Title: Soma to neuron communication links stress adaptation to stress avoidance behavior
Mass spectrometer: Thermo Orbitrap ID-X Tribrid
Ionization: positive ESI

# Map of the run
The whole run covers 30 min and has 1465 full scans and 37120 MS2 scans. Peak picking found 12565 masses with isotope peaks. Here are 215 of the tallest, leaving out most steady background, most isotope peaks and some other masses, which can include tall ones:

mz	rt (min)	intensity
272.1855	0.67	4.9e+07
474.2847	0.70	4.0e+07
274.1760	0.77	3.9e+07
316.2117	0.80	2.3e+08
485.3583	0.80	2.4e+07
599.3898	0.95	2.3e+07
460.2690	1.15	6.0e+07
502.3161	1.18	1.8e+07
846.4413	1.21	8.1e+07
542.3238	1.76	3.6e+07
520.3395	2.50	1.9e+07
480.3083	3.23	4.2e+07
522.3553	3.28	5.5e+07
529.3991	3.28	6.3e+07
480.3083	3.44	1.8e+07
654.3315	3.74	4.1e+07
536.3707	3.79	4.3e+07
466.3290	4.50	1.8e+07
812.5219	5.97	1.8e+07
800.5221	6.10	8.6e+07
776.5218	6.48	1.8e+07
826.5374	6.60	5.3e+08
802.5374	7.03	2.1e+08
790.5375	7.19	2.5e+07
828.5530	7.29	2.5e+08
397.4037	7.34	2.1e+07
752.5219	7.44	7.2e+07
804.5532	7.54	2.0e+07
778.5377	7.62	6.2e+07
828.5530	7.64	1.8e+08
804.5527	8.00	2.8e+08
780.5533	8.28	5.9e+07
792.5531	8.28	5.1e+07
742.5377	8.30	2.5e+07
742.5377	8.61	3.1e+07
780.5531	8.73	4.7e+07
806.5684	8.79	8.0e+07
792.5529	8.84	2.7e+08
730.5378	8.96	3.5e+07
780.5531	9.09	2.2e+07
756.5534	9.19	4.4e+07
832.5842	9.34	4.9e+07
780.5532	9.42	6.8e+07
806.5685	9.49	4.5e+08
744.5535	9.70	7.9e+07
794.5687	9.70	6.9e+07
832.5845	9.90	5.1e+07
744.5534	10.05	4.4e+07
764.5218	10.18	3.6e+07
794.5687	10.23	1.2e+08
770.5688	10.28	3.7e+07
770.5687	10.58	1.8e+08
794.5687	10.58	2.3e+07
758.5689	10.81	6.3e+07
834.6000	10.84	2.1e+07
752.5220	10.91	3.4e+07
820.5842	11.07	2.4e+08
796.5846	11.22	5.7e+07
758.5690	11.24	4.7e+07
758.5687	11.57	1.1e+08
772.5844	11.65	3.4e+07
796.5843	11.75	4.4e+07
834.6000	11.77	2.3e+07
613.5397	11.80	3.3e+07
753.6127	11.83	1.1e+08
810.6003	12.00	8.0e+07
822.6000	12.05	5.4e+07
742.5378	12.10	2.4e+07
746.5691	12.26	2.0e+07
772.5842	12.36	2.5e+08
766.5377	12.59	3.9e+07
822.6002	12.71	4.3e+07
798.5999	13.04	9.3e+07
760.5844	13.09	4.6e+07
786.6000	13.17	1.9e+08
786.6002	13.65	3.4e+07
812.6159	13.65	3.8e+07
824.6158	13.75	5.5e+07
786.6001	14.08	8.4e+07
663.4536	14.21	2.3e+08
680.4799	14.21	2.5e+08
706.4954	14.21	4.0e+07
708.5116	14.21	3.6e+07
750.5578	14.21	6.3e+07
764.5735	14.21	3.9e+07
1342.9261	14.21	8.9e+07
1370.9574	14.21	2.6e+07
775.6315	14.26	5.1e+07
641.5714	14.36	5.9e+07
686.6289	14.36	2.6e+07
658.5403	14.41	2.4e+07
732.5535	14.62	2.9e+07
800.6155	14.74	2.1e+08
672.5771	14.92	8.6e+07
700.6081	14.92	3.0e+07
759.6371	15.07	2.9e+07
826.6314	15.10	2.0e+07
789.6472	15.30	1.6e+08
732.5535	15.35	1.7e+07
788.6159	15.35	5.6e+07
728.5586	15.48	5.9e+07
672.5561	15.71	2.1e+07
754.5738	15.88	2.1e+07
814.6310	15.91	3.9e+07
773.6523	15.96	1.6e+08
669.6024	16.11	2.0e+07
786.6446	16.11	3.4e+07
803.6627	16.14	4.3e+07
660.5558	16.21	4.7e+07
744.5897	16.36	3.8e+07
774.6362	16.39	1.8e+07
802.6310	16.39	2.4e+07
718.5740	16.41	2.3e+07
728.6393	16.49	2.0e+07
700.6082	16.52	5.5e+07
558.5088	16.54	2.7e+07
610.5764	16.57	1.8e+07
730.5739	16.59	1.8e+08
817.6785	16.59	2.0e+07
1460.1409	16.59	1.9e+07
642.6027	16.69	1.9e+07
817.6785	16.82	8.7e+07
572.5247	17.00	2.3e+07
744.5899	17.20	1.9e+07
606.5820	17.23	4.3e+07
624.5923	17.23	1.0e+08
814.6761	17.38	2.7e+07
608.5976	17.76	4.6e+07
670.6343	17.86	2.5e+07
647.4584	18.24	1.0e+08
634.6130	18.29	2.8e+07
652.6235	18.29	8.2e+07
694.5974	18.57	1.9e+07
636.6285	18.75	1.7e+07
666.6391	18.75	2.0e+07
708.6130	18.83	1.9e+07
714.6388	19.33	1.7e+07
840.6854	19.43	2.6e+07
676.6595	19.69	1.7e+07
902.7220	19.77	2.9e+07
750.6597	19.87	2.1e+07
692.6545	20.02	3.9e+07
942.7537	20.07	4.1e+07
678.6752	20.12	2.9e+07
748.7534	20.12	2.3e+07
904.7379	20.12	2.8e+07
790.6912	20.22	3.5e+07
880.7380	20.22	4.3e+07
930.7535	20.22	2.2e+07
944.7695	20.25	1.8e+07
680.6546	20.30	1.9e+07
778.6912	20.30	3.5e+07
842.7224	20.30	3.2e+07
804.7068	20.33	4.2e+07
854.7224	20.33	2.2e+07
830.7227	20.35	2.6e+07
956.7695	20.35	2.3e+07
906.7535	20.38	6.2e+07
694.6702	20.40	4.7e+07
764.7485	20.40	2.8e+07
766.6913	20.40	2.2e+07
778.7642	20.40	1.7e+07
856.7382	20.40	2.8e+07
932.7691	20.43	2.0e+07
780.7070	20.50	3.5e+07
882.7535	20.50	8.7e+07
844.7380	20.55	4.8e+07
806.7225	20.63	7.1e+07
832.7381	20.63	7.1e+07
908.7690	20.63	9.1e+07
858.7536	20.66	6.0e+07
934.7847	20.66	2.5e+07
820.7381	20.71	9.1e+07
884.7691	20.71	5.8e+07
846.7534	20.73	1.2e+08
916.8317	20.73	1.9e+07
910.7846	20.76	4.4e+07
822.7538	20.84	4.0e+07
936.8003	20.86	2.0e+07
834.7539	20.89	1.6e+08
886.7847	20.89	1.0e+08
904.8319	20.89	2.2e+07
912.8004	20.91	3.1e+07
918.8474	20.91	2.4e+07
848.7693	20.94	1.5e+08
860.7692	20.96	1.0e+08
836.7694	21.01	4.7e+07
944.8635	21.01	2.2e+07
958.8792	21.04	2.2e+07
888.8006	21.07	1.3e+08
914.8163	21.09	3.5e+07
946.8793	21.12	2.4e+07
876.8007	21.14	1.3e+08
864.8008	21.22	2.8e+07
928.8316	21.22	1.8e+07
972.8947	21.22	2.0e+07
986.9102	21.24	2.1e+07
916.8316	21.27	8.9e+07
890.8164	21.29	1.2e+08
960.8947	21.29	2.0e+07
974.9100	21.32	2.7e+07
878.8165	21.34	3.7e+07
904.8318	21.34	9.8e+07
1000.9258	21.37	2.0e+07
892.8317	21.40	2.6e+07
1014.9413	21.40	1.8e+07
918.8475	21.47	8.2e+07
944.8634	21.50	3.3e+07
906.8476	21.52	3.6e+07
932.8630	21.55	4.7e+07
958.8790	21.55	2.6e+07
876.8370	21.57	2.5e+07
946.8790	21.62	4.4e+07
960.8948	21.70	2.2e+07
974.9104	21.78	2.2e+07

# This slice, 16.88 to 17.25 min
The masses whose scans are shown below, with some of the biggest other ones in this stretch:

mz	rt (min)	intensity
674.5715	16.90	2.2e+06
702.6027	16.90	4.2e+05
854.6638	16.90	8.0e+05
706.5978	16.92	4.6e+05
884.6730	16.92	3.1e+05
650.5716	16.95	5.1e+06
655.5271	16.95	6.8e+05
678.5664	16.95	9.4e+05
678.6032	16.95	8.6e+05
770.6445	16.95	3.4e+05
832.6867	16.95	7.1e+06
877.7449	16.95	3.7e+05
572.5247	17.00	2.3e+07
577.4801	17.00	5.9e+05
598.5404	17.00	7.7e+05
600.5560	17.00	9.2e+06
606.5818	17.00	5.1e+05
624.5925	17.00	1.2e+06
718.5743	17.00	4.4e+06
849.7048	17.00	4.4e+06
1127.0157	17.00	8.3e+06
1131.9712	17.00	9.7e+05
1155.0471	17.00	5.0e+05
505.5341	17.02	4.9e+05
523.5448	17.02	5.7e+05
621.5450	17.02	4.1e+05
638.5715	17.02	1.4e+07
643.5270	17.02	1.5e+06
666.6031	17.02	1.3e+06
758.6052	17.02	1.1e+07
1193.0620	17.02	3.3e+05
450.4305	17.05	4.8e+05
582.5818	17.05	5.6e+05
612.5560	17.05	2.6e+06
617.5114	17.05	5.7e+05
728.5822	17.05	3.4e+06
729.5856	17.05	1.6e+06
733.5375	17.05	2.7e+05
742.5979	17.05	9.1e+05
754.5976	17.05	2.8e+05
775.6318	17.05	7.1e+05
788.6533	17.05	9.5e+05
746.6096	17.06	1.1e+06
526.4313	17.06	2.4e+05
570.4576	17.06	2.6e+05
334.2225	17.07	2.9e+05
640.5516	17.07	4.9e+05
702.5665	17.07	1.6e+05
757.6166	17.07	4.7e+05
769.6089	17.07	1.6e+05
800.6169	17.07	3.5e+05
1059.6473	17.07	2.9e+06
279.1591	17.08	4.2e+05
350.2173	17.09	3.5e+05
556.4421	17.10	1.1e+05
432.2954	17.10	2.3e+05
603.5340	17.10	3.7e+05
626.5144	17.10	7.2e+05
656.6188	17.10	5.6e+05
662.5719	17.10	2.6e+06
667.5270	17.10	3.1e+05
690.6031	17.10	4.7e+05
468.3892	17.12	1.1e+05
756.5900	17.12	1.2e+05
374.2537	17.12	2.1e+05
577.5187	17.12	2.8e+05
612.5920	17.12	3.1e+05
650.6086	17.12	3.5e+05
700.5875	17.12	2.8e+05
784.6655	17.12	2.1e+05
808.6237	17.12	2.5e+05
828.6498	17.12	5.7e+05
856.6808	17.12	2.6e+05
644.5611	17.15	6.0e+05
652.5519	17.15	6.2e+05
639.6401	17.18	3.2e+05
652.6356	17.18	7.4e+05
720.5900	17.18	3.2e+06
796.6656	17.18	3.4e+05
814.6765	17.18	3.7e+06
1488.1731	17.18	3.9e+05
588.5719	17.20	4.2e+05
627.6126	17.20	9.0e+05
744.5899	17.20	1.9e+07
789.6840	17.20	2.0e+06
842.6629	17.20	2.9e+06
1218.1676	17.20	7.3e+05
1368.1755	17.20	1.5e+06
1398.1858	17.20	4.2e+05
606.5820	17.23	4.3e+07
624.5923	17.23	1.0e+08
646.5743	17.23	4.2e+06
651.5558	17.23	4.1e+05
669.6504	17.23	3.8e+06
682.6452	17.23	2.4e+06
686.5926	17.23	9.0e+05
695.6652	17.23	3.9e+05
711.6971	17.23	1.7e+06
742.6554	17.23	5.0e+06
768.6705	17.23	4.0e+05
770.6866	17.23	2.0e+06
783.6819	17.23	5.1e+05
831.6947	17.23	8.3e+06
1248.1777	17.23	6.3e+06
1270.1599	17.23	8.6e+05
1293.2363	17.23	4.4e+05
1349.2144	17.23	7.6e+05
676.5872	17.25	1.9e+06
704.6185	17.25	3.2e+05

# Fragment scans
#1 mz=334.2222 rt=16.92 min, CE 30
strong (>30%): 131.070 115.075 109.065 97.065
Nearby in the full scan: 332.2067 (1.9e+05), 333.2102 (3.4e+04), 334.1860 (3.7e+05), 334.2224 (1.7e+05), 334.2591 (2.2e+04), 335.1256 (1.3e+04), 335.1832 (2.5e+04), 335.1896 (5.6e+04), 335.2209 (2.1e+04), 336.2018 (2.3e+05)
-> Ion formula C16H32NO6+; adduct and structure open. (p = 0.98).
Peak assignments:
- m/z 131.070 C6H11O3+
- m/z 115.075 C6H11O2+
- m/z 109.065 C7H9O+
- m/z 97.065 C6H9O+

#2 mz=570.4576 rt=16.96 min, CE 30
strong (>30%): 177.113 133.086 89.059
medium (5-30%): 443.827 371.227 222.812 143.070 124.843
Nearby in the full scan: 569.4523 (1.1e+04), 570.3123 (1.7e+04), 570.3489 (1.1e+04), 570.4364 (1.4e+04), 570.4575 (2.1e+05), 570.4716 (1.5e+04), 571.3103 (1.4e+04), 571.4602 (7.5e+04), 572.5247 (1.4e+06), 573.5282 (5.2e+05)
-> Likely formula C29H60O9 ([M+NH4]+, ion C29H64NO9+). (p = 0.93). Likely class: Organooxygen compounds.
Ranked candidates for C29H60O9 [M+NH4]+:
- CCCCCCCCCCCC(C)OCCOCCOCCOCCOCCOCCOCCOCCO: 26%
- CCCCCCCCCCCCCOCCOCCOCCOCCOCCOCCOCCOCCO: 14%
- CCCCCCCCCCC(CC)OCCOCCOCCOCCOCCOCCOCCOCCO (in silico): 4%
- CCCCCCC(CCCCCC)OCCOCCOCCOCCOCCOCCOCCOCCO (in silico): 3%
- not listed: 53%
Peak assignments:
- m/z 371.227 C16H35O9+
- m/z 177.113 C8H17O4+
- m/z 143.070 C7H11O3+
- m/z 133.086 C6H13O3+
- m/z 89.059 C4H9O2+

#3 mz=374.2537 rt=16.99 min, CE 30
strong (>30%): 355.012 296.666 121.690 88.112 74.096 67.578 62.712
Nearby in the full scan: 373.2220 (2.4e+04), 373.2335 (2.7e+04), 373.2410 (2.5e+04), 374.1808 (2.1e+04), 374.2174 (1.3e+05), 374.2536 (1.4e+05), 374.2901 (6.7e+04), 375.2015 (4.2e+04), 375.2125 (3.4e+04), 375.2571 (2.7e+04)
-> Best ion formula, uncertain: C19H36NO6+. A better scan would help confirm this. Some main peaks are unassigned, so the spectrum may be mixed. The spectrum may be mixed.

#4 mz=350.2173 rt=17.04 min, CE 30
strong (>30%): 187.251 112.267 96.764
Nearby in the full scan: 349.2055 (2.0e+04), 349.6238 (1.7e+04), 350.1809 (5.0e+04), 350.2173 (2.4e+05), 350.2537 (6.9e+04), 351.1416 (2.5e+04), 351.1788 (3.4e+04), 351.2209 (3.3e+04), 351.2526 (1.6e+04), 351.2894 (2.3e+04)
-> Best ion formula, uncertain: C16H32NO7+. This ion alone may not settle the call. Some main peaks are unassigned, so the spectrum may be mixed.

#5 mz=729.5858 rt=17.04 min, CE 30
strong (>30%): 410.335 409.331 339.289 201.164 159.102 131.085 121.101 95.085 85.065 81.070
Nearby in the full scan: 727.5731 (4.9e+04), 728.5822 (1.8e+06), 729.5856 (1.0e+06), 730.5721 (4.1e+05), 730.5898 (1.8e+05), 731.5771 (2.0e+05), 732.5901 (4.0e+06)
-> Best ion formula, uncertain: C45H78NO6+.

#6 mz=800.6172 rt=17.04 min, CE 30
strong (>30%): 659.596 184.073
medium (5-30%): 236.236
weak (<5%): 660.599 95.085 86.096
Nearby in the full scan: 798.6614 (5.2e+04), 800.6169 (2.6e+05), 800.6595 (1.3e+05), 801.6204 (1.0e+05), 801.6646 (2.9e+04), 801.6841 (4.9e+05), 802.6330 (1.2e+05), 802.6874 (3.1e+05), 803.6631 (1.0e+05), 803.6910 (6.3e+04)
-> Ion formula C45H87NO8P+; adduct and structure open. (p = 0.98). Likely class: Glycerophospholipids.
Peak assignments:
- m/z 659.596 C43H79O4+
- m/z 236.236 C16H30N+
- m/z 184.073 C5H15NO4P+
- m/z 95.085 C7H11+

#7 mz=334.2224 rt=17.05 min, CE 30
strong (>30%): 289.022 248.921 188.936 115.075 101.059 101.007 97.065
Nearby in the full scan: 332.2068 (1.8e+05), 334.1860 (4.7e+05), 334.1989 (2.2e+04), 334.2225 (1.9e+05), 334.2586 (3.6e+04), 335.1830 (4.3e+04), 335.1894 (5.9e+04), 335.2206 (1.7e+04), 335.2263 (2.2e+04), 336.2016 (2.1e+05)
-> Best ion formula, uncertain: C16H32NO6+. (p = 0.51) The spectrum may be mixed.
Peak assignments:
- m/z 115.075 C6H11O2+
- m/z 101.059 C5H9O2+
- m/z 97.065 C6H9O+

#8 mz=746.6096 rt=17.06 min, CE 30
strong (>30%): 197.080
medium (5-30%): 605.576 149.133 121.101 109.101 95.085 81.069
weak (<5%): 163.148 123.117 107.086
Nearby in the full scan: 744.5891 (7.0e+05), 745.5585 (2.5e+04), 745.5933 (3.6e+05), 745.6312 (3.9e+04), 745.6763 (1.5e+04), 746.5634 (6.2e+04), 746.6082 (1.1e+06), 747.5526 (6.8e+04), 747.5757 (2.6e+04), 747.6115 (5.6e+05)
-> Likely ubiquinol-8, COc1c(O)c(C)c(CC=C(C)CCC=C(C)CCC=C(C)CCC=C(C)CCC=C(C)CCC=C(C)CCC=C(C)CCC=C(C)C)c(O)c1OC (C49H76O4, [M+NH4]+). (p = 0.71).
Ranked candidates for C49H76O4 [M+NH4]+:
- ubiquinol-8, COc1c(O)c(C)c(CC=C(C)CCC=C(C)CCC=C(C)CCC=C(C)CCC=C(C)CCC=C(C)CCC=C(C)CCC=C(C)C)c(O)c1OC: 71%
- not listed: 29%
Peak assignments:
- m/z 197.080 C10H13O4+
- m/z 163.148 C12H19+
- m/z 149.133 C11H17+
- m/z 123.117 C9H15+
- m/z 121.101 C9H13+
- m/z 109.101 C8H13+
- m/z 107.086 C8H11+
- m/z 95.085 C7H11+
- m/z 81.069 C6H9+

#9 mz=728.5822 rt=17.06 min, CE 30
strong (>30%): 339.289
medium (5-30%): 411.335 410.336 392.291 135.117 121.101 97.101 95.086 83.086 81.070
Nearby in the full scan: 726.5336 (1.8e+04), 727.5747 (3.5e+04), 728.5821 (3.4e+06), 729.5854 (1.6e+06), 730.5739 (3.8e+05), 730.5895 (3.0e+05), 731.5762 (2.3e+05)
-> Best ion formula, uncertain: C45H78NO6+.
Peak assignments:
- m/z 392.291 C24H40O4+•
- m/z 339.289 C21H39O3+
- m/z 135.117 C10H15+
- m/z 121.101 C9H13+
- m/z 97.101 C7H13+
- m/z 95.086 C7H11+
- m/z 83.086 C6H11+
- m/z 81.070 C6H9+

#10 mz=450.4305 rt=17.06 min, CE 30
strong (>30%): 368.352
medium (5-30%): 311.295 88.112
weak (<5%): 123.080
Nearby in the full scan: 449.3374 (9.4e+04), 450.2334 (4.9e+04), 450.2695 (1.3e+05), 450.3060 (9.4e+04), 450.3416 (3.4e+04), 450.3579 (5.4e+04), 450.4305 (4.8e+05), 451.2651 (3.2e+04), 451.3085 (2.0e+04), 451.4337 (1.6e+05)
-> Best ion formula, uncertain: C29H56NO2+. (p = 0.74).
Peak assignments:
- m/z 368.352 C23H46NO2+
- m/z 311.295 C20H39O2+
- m/z 88.112 C5H14N+

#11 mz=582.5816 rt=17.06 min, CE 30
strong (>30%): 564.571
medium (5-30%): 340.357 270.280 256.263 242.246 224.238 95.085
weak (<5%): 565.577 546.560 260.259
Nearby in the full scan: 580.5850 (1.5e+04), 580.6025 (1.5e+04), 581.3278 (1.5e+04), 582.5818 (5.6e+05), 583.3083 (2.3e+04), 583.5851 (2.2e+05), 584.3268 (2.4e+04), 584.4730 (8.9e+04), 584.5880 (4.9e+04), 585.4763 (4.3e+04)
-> Tentatively the lipid Cer 37:0;O2 (C37H75NO3, [M+H]+). (p = 0.68).
Peak assignments:
- m/z 564.571 C37H74NO2+
- m/z 546.560 C37H72NO+
- m/z 340.357 C22H46NO+
- m/z 256.263 C16H34NO+
- m/z 95.085 C7H11+

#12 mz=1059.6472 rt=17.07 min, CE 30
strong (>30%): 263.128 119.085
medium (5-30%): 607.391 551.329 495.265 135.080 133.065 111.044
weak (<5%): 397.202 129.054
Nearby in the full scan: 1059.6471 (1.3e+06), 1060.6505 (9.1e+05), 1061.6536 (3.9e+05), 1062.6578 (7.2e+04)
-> By mass alone: 135.080 C9H11O+, 119.085 C9H11+, 111.044 C6H7O2+.

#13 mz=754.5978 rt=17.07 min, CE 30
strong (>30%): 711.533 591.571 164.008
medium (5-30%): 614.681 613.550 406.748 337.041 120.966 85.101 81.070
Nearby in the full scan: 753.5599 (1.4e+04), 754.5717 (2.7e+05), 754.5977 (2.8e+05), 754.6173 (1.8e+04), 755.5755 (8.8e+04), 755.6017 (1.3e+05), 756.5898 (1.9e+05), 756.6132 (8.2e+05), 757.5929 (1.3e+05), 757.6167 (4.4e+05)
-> By mass alone: 85.101 C6H13+, 81.070 C6H9+. The spectrum may be mixed.

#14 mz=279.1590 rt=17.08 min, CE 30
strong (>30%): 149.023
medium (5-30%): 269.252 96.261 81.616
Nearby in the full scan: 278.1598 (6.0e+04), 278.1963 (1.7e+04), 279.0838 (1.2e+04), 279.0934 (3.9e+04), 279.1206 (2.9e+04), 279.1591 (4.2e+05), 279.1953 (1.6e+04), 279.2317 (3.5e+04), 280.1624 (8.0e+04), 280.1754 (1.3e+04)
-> Ion formula C16H23O4+; adduct and structure open. (p = 0.98). Likely class: Benzene and substituted derivatives. A better scan would help confirm this.
Ranked candidates for C16H22O4 [M+H]+:
- Dibutyl phthalate, CCCCOC(=O)c1ccccc1C(=O)OCCCC: 29%
- Diisobutyl phthalate, CC(C)COC(=O)c1ccccc1C(=O)OCC(C)C: 9%
- Octyl hydrogen phthalate, CCCCCCCCOC(=O)c1ccccc1C(=O)O: 8%
- not listed: 54%
Peak assignments:
- m/z 149.023 C8H5O3+

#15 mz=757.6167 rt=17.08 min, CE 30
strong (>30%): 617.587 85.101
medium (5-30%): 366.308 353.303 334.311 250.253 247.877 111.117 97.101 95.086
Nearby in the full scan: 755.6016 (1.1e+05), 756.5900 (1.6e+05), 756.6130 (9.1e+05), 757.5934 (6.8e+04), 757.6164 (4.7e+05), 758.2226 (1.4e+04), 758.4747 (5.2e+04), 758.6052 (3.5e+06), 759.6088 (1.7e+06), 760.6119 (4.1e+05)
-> By mass alone: 111.117 C8H15+, 97.101 C7H13+, 95.086 C7H11+, 85.101 C6H13+.

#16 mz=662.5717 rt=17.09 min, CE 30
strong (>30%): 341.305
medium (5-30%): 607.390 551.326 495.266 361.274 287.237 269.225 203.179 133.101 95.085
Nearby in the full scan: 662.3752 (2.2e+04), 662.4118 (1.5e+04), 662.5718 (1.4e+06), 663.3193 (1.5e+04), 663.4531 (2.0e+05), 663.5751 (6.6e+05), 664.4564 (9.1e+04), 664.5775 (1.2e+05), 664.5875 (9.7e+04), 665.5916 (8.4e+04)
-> C41H72O5, seen as [M+NH4]+: DG 18:0_20:4. Compound class: diacylglycerol.
Peak assignments:
- m/z 341.305 C21H41O3+
- m/z 287.237 C20H31O+
- m/z 269.225 C20H29+
- m/z 203.179 C15H23+
- m/z 133.101 C10H13+
- m/z 95.085 C7H11+

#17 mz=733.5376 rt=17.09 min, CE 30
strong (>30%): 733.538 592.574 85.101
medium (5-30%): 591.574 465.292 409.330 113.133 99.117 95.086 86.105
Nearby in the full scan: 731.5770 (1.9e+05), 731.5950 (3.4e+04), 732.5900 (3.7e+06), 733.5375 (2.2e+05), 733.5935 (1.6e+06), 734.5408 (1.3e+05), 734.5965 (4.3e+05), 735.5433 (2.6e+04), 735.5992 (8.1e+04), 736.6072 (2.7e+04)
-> Ion formula C45H74NaO6+; adduct and structure open. This ion alone may not settle the call. Some main peaks are unassigned, so the spectrum may be mixed. The spectrum may be mixed.

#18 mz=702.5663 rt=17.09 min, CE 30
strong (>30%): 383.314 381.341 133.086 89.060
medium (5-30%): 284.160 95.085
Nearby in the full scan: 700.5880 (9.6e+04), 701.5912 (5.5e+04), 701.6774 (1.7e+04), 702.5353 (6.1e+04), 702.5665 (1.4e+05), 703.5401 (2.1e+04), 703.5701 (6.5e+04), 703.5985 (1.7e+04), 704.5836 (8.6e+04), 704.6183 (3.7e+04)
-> By mass alone: 95.085 C7H11+, 89.060 C4H9O2+.

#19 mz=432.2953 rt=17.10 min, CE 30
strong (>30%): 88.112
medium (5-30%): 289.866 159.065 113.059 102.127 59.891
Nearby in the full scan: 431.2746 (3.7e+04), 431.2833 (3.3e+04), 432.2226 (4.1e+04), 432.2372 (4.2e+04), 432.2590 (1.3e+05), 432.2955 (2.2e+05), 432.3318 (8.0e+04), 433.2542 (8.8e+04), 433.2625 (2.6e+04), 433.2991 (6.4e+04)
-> Best ion formula, uncertain: C22H42NO7+. (p = 0.72) The spectrum may be mixed.
Ranked candidates for C22H38O7 [M+NH4]+:
- Ascorbyl palmitate, CCCCCCCCCCCCCCCC(=O)OCC(O)C1OC(=O)C(O)=C1O: 14%
- not listed: 86%
Peak assignments:
- m/z 159.065 C7H11O4+
- m/z 113.059 C6H9O2+
- m/z 102.127 C6H16N+
- m/z 88.112 C5H14N+

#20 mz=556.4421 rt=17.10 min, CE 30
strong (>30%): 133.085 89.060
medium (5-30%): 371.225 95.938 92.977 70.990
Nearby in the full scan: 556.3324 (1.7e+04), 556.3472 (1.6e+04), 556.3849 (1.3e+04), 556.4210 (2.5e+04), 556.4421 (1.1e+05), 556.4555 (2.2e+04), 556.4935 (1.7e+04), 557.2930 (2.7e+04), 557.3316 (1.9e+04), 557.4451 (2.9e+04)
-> [M+NH4]+ of C28H58O9; a weak lead is Octaethylene glycol monododecyl ether, CCCCCCCCCCCCOCCOCCOCCOCCOCCOCCOCCOCCO or something close to it. (p = 0.66). Likely class: Organooxygen compounds. A better scan would help confirm this.
Peak assignments:
- m/z 133.085 C6H13O3+
- m/z 89.060 C4H9O2+

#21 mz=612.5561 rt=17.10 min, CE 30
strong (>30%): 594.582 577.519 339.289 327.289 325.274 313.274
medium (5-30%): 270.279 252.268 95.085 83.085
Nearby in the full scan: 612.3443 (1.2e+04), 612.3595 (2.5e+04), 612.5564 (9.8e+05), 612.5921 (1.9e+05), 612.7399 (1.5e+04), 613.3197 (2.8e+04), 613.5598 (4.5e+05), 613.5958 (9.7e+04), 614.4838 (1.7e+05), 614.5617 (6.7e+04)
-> Lipid: DG 34:1 (C37H70O5, [M+NH4]+).
Peak assignments:
- m/z 577.519 C37H69O4+
- m/z 339.289 C21H39O3+
- m/z 327.289 C20H39O3+
- m/z 325.274 C20H37O3+
- m/z 313.274 C19H37O3+
- m/z 270.279 C17H36NO+
- m/z 252.268 C17H34N+
- m/z 95.085 C7H11+
- m/z 83.085 C6H11+

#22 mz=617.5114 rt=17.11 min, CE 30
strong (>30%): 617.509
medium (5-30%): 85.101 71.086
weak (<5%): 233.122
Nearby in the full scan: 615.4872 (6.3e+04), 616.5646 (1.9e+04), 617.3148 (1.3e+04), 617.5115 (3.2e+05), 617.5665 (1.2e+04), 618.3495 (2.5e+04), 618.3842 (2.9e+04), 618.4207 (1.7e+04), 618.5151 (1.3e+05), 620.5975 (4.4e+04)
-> Comes out with scan 21, and the two masses fit one molecule, C37H70O5, as [M+NH4]+ there and [M+Na]+ here. So this ion is probably C37H70NaO5+.
Peak assignments:
- m/z 617.509 precursor
- m/z 85.101 C6H13+
- m/z 71.086 C5H11+

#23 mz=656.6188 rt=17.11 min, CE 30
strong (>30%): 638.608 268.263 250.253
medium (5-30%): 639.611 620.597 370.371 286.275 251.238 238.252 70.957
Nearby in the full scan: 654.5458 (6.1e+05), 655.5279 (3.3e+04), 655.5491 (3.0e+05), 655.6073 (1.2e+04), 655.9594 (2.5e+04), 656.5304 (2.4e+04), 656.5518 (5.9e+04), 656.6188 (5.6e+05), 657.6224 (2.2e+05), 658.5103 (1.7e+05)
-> Lipid Cer 40:0;O4 (C40H81NO5, [M+H]+); chains and positions are not fixed. (p = 0.96).
Peak assignments:
- m/z 638.608 C40H80NO4+
- m/z 620.597 C40H78NO3+
- m/z 268.263 C17H34NO+
- m/z 250.253 C17H32N+
- m/z 238.252 C16H32N+

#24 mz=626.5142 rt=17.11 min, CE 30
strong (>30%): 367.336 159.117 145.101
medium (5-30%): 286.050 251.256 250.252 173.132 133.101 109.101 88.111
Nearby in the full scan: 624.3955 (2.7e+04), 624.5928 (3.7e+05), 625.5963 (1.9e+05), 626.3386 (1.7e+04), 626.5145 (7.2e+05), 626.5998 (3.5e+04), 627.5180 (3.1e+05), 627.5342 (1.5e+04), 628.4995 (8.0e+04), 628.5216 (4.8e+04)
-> Precursor ion composition C40H68NO4+; no structure assigned.
Peak assignments:
- m/z 367.336 C27H43+
- m/z 250.252 C17H32N+
- m/z 173.132 C13H17+
- m/z 159.117 C12H15+
- m/z 145.101 C11H13+
- m/z 133.101 C10H13+
- m/z 109.101 C8H13+

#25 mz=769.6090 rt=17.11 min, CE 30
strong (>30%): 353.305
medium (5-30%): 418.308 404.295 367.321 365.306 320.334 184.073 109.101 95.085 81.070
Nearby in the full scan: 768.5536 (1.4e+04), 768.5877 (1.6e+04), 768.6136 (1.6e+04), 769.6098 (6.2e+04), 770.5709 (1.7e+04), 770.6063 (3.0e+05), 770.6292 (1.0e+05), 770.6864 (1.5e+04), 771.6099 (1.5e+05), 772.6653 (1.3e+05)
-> By mass alone: 109.101 C8H13+, 95.085 C7H11+, 81.070 C6H9+.

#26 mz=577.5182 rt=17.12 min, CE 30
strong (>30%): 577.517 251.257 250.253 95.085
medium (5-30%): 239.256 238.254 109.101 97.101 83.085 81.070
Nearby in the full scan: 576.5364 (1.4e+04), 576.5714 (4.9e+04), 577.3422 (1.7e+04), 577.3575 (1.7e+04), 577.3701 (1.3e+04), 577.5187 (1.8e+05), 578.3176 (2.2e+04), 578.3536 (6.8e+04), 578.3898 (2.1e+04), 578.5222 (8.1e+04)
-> Best ion formula, uncertain: C37H69O4+. This spectrum alone may not be enough to confirm it. (p = 0.60).
Peak assignments:
- m/z 577.517 precursor
- m/z 109.101 C8H13+
- m/z 97.101 C7H13+
- m/z 95.085 C7H11+
- m/z 83.085 C6H11+
- m/z 81.070 C6H9+

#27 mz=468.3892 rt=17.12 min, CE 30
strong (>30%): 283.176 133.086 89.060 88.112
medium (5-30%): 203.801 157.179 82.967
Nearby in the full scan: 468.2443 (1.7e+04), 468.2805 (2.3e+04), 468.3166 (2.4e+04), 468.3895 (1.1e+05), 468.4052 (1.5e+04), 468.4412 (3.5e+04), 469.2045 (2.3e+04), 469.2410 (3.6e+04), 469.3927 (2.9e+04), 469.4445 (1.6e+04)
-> Best ion formula, uncertain: C24H54NO7+. (p = 0.77) Likely class: Organooxygen compounds. The spectrum may be mixed.

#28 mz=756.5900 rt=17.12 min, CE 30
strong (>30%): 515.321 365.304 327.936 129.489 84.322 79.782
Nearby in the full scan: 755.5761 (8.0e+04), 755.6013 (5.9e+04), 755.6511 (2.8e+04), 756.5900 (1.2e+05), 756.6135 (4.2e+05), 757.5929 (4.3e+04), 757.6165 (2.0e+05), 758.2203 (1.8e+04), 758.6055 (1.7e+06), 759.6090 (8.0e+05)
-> Best ion formula, uncertain: C43H83NO7P+. Some main peaks are unassigned, so the spectrum may be mixed. The spectrum may be mixed.

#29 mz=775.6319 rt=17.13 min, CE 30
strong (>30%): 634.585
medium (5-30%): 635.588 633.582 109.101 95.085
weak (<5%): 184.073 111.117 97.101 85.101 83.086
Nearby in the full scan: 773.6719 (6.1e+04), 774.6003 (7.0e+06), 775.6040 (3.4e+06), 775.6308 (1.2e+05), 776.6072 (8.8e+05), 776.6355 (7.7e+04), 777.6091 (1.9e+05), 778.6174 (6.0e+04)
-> Best ion formula, uncertain: C43H88N2O7P+. The spectrum may be mixed.

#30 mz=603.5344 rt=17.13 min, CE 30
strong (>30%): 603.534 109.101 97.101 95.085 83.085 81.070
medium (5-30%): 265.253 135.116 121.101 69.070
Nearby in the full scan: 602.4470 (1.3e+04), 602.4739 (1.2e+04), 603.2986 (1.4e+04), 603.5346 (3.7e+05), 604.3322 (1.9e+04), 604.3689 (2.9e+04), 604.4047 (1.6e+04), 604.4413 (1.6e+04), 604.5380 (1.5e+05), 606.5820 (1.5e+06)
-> Ion formula C39H71O4+; adduct and structure open. (p = 1.00). Likely class: Glycerolipids.
Peak assignments:
- m/z 603.534 precursor
- m/z 265.253 C18H33O+
- m/z 135.116 C10H15+
- m/z 121.101 C9H13+
- m/z 109.101 C8H13+
- m/z 97.101 C7H13+
- m/z 95.085 C7H11+
- m/z 83.085 C6H11+
- m/z 81.070 C6H9+
- m/z 69.070 C5H9+

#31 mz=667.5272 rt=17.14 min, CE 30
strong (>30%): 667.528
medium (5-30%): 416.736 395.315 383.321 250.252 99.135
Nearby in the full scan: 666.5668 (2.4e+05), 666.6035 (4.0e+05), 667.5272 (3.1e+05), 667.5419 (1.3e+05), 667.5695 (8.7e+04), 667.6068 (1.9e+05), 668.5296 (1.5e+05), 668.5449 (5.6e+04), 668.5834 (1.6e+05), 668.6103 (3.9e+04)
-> Elutes with scan 16, and together they fit one molecule, C41H72O5, as [M+NH4]+ there and [M+Na]+ here. So this ion is probably C41H72NaO5+.

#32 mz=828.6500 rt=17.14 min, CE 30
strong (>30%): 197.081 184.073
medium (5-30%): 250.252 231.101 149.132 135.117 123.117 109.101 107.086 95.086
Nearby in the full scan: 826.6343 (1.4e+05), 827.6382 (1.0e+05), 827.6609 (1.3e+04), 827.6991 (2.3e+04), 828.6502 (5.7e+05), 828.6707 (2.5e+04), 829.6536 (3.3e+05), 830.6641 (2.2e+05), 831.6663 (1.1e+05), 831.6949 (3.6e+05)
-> Formula only (level 4): ion C47H91NO8P+; adduct uncertain.
Peak assignments:
- m/z 250.252 C17H32N+
- m/z 231.101 C14H15O3+
- m/z 197.081 C10H13O4+
- m/z 184.073 C5H15NO4P+
- m/z 149.132 C11H17+
- m/z 135.117 C10H15+
- m/z 123.117 C9H15+
- m/z 109.101 C8H13+
- m/z 107.086 C8H11+
- m/z 95.086 C7H11+

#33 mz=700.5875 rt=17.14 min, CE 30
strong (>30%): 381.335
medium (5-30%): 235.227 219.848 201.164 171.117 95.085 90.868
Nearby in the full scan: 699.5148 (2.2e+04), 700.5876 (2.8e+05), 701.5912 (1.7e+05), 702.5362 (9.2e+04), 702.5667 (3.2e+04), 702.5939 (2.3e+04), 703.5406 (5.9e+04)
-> Formula candidates: C44H78NO5+, score 0.78. The first would be C44H74O5 as [M+NH4]+. If C44H78NO5+: assigned product ions: 381.335 C24H45O3+, 201.164 C15H21+, 171.117 C13H15+, 95.085 C7H11+.

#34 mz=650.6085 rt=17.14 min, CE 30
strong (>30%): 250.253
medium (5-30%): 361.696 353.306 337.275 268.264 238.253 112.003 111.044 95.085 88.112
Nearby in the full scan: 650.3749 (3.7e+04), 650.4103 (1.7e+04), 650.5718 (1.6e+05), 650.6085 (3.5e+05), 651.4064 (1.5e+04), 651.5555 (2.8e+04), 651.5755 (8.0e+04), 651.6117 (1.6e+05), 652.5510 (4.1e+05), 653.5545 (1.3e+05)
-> Tentatively the lipid Cer 41:2;O3 (C41H79NO4, [M+H]+). (p = 0.51).
Peak assignments:
- m/z 353.306 C25H39N+•
- m/z 268.264 C17H34NO+
- m/z 250.253 C17H32N+
- m/z 238.253 C16H32N+
- m/z 112.003 C4H2NO3+
- m/z 111.044 C6H7O2+
- m/z 95.085 C7H11+
- m/z 88.112 C5H14N+

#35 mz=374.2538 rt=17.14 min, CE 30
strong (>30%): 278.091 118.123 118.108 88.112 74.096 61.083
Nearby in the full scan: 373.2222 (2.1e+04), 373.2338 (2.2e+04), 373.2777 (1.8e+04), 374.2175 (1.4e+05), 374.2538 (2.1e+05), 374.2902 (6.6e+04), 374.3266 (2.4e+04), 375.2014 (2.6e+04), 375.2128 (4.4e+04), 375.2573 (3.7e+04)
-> Best ion formula, uncertain: C19H36NO6+. A better scan would help confirm this. (p = 0.88) The spectrum may be mixed.
Peak assignments:
- m/z 118.123 C6H16NO+
- m/z 88.112 C5H14N+
- m/z 74.096 C4H12N+

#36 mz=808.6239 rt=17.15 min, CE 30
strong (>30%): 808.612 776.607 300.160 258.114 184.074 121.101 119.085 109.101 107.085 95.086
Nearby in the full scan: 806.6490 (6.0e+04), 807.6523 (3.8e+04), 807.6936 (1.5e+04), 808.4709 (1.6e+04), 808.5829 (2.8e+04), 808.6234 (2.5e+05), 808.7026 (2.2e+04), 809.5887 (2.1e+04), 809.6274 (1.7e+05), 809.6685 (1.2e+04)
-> The ion is best explained as C47H87NO7P+.
Peak assignments:
- m/z 808.612 precursor
- m/z 300.160 C18H22NO3+
- m/z 121.101 C9H13+
- m/z 119.085 C9H11+
- m/z 109.101 C8H13+
- m/z 107.085 C8H11+
- m/z 95.086 C7H11+

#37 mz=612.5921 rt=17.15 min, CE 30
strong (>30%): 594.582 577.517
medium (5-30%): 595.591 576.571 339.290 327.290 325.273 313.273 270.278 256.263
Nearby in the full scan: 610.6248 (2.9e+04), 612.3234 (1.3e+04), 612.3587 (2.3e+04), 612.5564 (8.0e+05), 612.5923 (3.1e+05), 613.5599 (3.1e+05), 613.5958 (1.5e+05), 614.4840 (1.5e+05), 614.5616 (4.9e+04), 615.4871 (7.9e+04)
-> Likely formula C38H77NO4 ([M+H]+, ion C38H78NO4+). (p = 0.95) Likely class: Sphingolipids. The spectrum may be mixed.
Peak assignments:
- m/z 594.582 C38H76NO3+
- m/z 576.571 C38H74NO2+
- m/z 325.273 C20H37O3+
- m/z 313.273 C19H37O3+
- m/z 256.263 C16H34NO+

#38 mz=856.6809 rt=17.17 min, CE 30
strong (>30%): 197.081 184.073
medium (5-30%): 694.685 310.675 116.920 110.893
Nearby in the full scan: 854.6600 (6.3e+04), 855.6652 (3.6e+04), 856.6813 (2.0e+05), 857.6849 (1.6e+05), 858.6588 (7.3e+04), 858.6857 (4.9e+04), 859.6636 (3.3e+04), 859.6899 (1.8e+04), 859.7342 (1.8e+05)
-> Formula only (level 4): ion C49H95NO8P+; adduct uncertain.
Peak assignments:
- m/z 694.685 C48H88NO+
- m/z 184.073 C5H15NO4P+

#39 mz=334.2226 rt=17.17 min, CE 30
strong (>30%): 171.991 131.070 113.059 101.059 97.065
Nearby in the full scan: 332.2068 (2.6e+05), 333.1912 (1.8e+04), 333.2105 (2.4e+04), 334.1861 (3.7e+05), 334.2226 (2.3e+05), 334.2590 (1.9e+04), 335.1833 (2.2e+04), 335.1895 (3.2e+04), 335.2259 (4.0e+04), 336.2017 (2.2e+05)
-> Ion formula C16H32NO6+; adduct and structure open. (p = 0.95).
Peak assignments:
- m/z 131.070 C6H11O3+
- m/z 113.059 C6H9O2+
- m/z 101.059 C5H9O2+
- m/z 97.065 C6H9O+

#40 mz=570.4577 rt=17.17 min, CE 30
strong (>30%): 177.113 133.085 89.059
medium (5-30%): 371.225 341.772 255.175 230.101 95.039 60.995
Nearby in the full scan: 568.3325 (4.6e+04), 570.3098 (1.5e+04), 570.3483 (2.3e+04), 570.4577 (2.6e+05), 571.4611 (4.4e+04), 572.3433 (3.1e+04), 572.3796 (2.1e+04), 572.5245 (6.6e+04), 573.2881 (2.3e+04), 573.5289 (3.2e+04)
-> Likely formula C29H60O9 ([M+NH4]+, ion C29H64NO9+). (p = 0.93). Likely class: Organooxygen compounds.
Ranked candidates for C29H60O9 [M+NH4]+:
- CCCCCCCCCCCC(C)OCCOCCOCCOCCOCCOCCOCCOCCO: 26%
- CCCCCCCCCCCCCOCCOCCOCCOCCOCCOCCOCCOCCO: 14%
- CCCCCCCCCCC(CC)OCCOCCOCCOCCOCCOCCOCCOCCO (in silico): 4%
- CCCCCCC(CCCCCC)OCCOCCOCCOCCOCCOCCOCCOCCO (in silico): 3%
- not listed: 53%
Peak assignments:
- m/z 177.113 C8H17O4+
- m/z 133.085 C6H13O3+
- m/z 89.059 C4H9O2+

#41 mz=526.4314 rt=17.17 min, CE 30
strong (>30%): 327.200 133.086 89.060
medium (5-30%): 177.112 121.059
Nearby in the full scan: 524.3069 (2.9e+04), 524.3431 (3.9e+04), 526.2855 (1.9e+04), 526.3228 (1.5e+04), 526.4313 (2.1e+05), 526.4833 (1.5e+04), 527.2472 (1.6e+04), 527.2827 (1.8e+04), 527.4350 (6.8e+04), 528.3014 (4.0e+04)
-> Likely formula C27H56O8 ([M+NH4]+, ion C27H60NO8+). (p = 0.98). Likely class: Organooxygen compounds.
Ranked candidates for C27H56O8 [M+NH4]+:
- CCCCCCCCCCCCCOCCOCCOCCOCCOCCOCCOCCO: 19%
- CCCCCCCCCCCC(C)OCCOCCOCCOCCOCCOCCOCCO (in silico): 10%
- not listed: 71%

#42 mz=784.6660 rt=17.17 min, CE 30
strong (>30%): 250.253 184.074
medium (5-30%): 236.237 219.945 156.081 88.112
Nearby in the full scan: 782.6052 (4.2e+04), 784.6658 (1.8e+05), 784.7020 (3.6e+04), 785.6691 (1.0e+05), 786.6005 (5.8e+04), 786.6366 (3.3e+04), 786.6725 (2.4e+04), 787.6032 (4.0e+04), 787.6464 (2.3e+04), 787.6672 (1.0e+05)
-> By mass alone: 156.081 C11H10N+, 88.112 C5H14N+.

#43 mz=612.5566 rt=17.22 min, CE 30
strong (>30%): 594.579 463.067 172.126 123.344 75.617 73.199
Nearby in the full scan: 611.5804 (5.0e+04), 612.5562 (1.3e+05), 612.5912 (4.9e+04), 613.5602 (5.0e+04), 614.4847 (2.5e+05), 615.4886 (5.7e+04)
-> Ion formula C37H74NO5+; adduct and structure open. A better scan would help confirm this. Some main peaks are unassigned, so the spectrum may be mixed.

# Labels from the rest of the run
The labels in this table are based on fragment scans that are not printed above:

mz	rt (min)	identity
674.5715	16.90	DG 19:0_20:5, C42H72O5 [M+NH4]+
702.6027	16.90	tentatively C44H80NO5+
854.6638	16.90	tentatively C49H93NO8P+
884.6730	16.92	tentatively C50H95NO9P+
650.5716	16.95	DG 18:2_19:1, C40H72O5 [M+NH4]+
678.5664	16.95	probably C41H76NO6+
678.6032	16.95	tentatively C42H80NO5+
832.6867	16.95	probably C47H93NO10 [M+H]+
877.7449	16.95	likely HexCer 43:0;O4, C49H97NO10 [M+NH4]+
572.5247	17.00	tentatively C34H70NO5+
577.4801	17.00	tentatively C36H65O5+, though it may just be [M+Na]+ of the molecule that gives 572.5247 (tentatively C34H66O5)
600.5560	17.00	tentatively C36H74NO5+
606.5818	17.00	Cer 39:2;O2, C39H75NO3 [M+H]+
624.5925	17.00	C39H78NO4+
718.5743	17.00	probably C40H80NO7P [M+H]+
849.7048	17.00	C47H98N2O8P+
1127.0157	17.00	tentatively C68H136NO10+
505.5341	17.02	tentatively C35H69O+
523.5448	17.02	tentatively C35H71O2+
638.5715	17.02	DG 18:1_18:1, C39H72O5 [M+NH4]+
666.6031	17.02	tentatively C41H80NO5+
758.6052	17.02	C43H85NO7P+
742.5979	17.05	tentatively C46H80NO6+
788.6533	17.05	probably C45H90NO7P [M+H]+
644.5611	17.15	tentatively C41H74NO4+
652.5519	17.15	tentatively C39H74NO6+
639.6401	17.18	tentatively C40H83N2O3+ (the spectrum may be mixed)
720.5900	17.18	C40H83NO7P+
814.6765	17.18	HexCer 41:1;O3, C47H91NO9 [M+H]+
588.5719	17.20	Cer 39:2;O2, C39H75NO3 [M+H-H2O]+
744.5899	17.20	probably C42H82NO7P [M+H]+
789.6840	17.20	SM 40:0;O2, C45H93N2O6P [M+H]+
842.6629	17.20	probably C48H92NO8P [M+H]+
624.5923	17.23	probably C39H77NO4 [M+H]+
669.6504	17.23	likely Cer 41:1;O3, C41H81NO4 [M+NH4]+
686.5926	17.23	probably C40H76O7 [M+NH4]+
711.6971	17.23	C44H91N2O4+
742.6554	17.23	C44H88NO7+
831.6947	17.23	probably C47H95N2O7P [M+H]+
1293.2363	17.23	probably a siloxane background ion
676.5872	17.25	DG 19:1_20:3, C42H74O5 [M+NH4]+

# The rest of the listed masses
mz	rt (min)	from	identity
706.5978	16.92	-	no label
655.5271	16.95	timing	probably [M+Na]+ of the molecule that gives 650.5716 (DG 18:2_19:1)
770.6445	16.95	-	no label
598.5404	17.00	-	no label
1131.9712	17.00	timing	probably [2M+Na]+ of the molecule that gives 572.5247 (tentatively C34H66O5)
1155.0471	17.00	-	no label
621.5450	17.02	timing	probably [M+H]+ of the molecule that gives 638.5715 (DG 18:1_18:1)
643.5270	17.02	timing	probably [M+Na]+ of the molecule that gives 638.5715 (DG 18:1_18:1)
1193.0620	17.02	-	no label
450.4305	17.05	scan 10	tentatively C29H56NO2+
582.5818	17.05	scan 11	tentatively Cer 37:0;O2, C37H75NO3 [M+H]+
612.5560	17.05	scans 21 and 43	DG 34:1, C37H70O5 [M+NH4]+
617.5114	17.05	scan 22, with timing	probably [M+Na]+ of the molecule that gives 612.5560 (DG 34:1)
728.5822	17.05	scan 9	tentatively C45H78NO6+
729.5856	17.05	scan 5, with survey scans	probably an isotope peak of 728.5822
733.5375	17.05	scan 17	probably C45H74NaO6+ (the spectrum may be mixed)
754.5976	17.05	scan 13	no label
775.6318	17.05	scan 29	tentatively C43H88N2O7P+ (the spectrum may be mixed)
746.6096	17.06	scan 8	likely ubiquinol-8, C49H76O4 [M+NH4]+
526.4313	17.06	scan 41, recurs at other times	probably C27H56O8 [M+NH4]+ (perhaps background, or a peak's tail)
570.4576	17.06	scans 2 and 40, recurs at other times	probably C29H60O9 [M+NH4]+ (perhaps background, or a peak's tail)
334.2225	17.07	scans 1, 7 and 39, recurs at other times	C16H32NO6+ (perhaps background, or a peak's tail)
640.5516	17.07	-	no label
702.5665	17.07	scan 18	no label
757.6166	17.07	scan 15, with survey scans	probably an isotope peak of 756.6132
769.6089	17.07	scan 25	no label
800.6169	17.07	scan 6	C45H87NO8P+
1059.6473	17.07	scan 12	no label
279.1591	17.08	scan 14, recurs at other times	probably C16H23O4+ (perhaps background, or a peak's tail)
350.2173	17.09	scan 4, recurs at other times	tentatively C16H32NO7+ (the spectrum may be mixed) (perhaps background, or a peak's tail)
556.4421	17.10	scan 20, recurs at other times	tentatively Octaethylene glycol monododecyl ether or an isomer, C28H58O9 [M+NH4]+, usually a lab contaminant (perhaps background, or a peak's tail)
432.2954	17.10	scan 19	tentatively C22H42NO7+ (the spectrum may be mixed)
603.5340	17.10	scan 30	C39H71O4+
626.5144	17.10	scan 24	C40H68NO4+
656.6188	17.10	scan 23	Cer 40:0;O4, C40H81NO5 [M+H]+
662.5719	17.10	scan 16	putatively DG 18:0_20:4, C41H72O5 [M+NH4]+
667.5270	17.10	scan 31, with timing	probably [M+Na]+ of the molecule that gives 662.5719 (putatively DG 18:0_20:4)
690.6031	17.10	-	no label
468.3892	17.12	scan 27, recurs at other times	tentatively C24H54NO7+ (the spectrum may be mixed) (perhaps background, or a peak's tail)
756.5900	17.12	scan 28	tentatively C43H83NO7P+ (the spectrum may be mixed)
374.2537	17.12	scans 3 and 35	tentatively C19H36NO6+ (the spectrum may be mixed)
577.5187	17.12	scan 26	tentatively C37H69O4+
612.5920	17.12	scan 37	probably C38H77NO4 [M+H]+ (the spectrum may be mixed)
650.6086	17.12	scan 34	tentatively Cer 41:2;O3, C41H79NO4 [M+H]+
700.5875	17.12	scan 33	no label
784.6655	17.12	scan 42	no label
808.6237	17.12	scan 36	C47H87NO7P+
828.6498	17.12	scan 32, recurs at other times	C47H91NO8P+ (perhaps background, or a peak's tail)
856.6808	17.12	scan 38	C49H95NO8P+
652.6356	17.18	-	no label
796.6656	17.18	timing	probably [M+H-H2O]+ of the molecule that gives 814.6765 (HexCer 41:1;O3)
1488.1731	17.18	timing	probably [2M+H]+ of the molecule that gives 744.5899 (C42H82NO7P)
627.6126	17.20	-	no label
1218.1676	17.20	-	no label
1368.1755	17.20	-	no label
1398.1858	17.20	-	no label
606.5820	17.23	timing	probably [M+H]+ of the molecule that gives 588.5719 (Cer 39:2;O2)
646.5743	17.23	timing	probably [M+Na]+ of the molecule that gives 624.5923 (C39H77NO4)
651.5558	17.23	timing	probably [M+H-H2O]+ of the molecule that gives 686.5926 (C40H76O7)
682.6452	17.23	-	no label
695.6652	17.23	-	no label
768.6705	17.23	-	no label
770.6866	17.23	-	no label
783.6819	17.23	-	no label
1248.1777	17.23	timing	probably [2M+H]+ of the molecule that gives 624.5923 (C39H77NO4)
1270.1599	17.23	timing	probably [2M+Na]+ of the molecule that gives 624.5923 (C39H77NO4)
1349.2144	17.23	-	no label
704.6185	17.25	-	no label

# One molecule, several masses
- At 16.95 min, 2 masses probably come from one molecule, DG 18:2_19:1 (C40H72O5): 650.5716 [M+NH4]+ and 655.5271 [M+Na]+.
- At 17.00 min, 2 masses probably come from one molecule, C34H66O5: 572.5247 [M+NH4]+ and 1131.9712 [2M+Na]+.
- At 17.02 min, 3 masses probably come from one molecule, DG 18:1_18:1 (C39H72O5): 638.5715 [M+NH4]+, 621.5450 [M+H]+ and 643.5270 [M+Na]+.
- At 17.05 min, 2 masses probably come from one molecule, DG 34:1 (C37H70O5): 612.5560 [M+NH4]+ and 617.5114 [M+Na]+.
- At 17.10 min, 2 masses probably come from one molecule, putatively DG 18:0_20:4 (C41H72O5): 662.5719 [M+NH4]+ and 667.5270 [M+Na]+.
- At 17.18 min, 2 masses probably come from one molecule, HexCer 41:1;O3 (C47H91NO9): 814.6765 [M+H]+ and 796.6656 [M+H-H2O]+.
- At 17.20 min, 2 masses probably come from one molecule, Cer 39:2;O2 (C39H75NO3): 588.5719 [M+H-H2O]+ and 606.5820 [M+H]+.
- At 17.20 min, 2 masses probably come from one molecule, C42H82NO7P: 744.5899 [M+H]+ and 1488.1731 [2M+H]+.
- At 17.23 min, 4 masses probably come from one molecule, C39H77NO4: 624.5923 [M+H]+, 646.5743 [M+Na]+, 1248.1777 [2M+H]+ and 1270.1599 [2M+Na]+.
- At 17.23 min, 2 masses probably come from one molecule, C40H76O7: 686.5926 [M+NH4]+ and 651.5558 [M+H-H2O]+.